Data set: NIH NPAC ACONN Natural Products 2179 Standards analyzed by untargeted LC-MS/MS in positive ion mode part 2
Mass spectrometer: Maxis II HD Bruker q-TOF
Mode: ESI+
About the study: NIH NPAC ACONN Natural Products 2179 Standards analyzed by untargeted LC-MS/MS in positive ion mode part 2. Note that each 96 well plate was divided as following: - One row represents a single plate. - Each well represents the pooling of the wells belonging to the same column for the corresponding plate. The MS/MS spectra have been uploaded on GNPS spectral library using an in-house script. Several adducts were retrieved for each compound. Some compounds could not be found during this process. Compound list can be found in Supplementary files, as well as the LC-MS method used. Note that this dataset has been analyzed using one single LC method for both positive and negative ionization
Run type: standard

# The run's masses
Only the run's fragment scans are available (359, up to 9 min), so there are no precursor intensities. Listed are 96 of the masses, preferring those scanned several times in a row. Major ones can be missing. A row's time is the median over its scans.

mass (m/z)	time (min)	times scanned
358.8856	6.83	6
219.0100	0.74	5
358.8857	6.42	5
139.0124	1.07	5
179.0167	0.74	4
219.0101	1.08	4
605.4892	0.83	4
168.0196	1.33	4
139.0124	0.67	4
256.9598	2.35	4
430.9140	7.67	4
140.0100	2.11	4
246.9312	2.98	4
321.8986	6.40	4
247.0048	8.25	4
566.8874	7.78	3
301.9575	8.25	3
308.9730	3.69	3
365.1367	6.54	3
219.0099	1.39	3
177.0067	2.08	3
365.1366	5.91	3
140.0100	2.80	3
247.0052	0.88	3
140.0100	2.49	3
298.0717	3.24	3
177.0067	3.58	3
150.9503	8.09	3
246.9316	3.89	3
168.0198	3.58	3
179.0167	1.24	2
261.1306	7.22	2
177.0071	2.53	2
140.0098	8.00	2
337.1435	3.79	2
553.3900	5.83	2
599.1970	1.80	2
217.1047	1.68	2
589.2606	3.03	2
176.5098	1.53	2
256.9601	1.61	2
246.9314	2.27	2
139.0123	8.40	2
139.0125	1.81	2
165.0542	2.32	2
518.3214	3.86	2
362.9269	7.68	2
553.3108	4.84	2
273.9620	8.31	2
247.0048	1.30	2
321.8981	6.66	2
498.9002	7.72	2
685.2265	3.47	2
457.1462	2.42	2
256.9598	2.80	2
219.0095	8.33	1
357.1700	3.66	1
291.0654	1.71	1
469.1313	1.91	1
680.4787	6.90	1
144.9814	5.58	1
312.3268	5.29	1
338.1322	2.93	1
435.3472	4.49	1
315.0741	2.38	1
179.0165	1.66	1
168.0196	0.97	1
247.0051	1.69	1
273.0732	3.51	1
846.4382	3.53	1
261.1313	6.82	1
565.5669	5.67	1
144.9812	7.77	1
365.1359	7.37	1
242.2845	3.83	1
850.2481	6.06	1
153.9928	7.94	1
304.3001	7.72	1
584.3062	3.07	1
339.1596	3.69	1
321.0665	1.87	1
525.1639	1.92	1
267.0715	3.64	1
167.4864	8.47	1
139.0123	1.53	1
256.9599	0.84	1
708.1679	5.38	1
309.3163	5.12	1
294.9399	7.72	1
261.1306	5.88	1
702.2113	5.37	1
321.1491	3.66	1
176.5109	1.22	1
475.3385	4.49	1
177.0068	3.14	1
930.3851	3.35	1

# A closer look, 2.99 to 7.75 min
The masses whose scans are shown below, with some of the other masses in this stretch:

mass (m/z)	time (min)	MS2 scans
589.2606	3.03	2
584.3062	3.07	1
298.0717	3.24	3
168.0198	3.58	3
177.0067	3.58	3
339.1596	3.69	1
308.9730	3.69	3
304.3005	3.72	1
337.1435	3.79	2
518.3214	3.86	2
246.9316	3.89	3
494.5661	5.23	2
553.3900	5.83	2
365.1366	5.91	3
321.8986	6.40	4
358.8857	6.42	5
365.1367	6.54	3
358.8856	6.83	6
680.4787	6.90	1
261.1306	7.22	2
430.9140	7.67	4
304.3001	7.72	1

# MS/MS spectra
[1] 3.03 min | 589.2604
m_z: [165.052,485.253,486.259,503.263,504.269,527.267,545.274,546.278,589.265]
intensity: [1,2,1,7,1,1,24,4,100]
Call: Likely formula C29H42O11 ([M+Na]+, ion C29H42NaO11+). Class: Prenol lipids.
Ranked candidates for C29H42O11 [M+Na]+:
13% C=C1CCC2C(C)(COC3OC(COC(=O)CC(=O)O)C(O)C(O)C3O)CCCC2(C)C1CCC1=CCOC1=O
87% not listed

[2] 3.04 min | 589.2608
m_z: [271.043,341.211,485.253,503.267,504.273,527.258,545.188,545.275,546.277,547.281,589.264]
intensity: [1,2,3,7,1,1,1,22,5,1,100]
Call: Likely formula C29H42O11 ([M+Na]+, ion C29H42NaO11+). Class: Prenol lipids.
Ranked candidates for C29H42O11 [M+Na]+:
13% C=C1CCC2C(C)(COC3OC(COC(=O)CC(=O)O)C(O)C(O)C3O)CCCC2(C)C1CCC1=CCOC1=O
87% not listed

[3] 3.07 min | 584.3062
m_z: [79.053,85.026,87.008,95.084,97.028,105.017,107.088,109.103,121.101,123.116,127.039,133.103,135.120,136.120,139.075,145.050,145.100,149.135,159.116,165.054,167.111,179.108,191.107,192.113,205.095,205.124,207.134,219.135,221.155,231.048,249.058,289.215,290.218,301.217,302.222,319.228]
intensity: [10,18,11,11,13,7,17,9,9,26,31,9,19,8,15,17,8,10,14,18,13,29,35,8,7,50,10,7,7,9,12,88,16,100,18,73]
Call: Appears at about the same time as scan 1, and together they fit one molecule, C29H42O11, as [M+Na]+ there and [M+NH4]+ here. So this ion is probably C29H46NO11+.
Ranked candidates for C29H42O11 [M+NH4]+:
33% C=C1CCC2C(C)(COC3OC(COC(=O)CC(=O)O)C(O)C(O)C3O)CCCC2(C)C1CCC1=CCOC1=O
67% not listed

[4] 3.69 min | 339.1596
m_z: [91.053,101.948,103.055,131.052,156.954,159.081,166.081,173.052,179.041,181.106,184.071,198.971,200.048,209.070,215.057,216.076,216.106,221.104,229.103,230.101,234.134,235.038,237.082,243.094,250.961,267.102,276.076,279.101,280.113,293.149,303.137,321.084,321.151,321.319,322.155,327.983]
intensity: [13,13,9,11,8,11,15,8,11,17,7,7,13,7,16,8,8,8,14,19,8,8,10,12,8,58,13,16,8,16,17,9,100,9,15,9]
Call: The ion is C21H23O4+.

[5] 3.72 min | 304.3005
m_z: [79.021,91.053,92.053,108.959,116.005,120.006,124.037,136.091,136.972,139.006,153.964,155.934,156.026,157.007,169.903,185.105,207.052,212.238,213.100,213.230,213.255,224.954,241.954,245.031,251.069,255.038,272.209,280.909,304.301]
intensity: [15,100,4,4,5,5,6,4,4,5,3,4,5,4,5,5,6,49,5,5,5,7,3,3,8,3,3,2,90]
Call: The ion is C21H38N+. Class: Benzene and substituted derivatives.

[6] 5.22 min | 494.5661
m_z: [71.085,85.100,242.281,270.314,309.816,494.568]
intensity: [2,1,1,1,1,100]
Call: The ion is C34H72N+.

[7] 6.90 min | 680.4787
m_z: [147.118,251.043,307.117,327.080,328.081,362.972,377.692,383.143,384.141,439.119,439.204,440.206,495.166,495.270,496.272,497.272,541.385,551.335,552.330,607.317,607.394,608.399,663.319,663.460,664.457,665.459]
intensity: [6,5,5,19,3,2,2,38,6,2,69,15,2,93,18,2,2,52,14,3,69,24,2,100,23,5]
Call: The ion is C42H67NO4P+. Class: Organic phosphoric acids and derivatives.

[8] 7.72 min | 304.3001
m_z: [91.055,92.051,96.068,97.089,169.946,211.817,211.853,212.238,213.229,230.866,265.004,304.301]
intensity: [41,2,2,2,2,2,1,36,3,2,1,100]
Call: The ion is C21H38N+. Class: Benzene and substituted derivatives.

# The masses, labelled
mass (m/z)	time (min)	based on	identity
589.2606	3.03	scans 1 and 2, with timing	probably [M+Na]+ of the molecule that gives 584.3062 (C29H42O11)
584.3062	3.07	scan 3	probably C29H42O11 [M+NH4]+
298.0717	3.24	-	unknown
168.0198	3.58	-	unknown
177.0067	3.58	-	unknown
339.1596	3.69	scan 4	C21H23O4+
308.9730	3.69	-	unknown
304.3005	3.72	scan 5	C21H38N+
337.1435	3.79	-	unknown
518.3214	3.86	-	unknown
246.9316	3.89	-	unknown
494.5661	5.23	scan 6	C34H72N+
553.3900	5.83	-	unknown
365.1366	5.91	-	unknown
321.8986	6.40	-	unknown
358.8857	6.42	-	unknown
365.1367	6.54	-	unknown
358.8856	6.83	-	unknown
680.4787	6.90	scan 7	C42H67NO4P+
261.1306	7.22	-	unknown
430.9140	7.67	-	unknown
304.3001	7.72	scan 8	C21H38N+

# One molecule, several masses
- At 3.07 min, 2 masses probably come from one molecule, C29H42O11: 584.3062 [M+NH4]+ and 589.2606 [M+Na]+.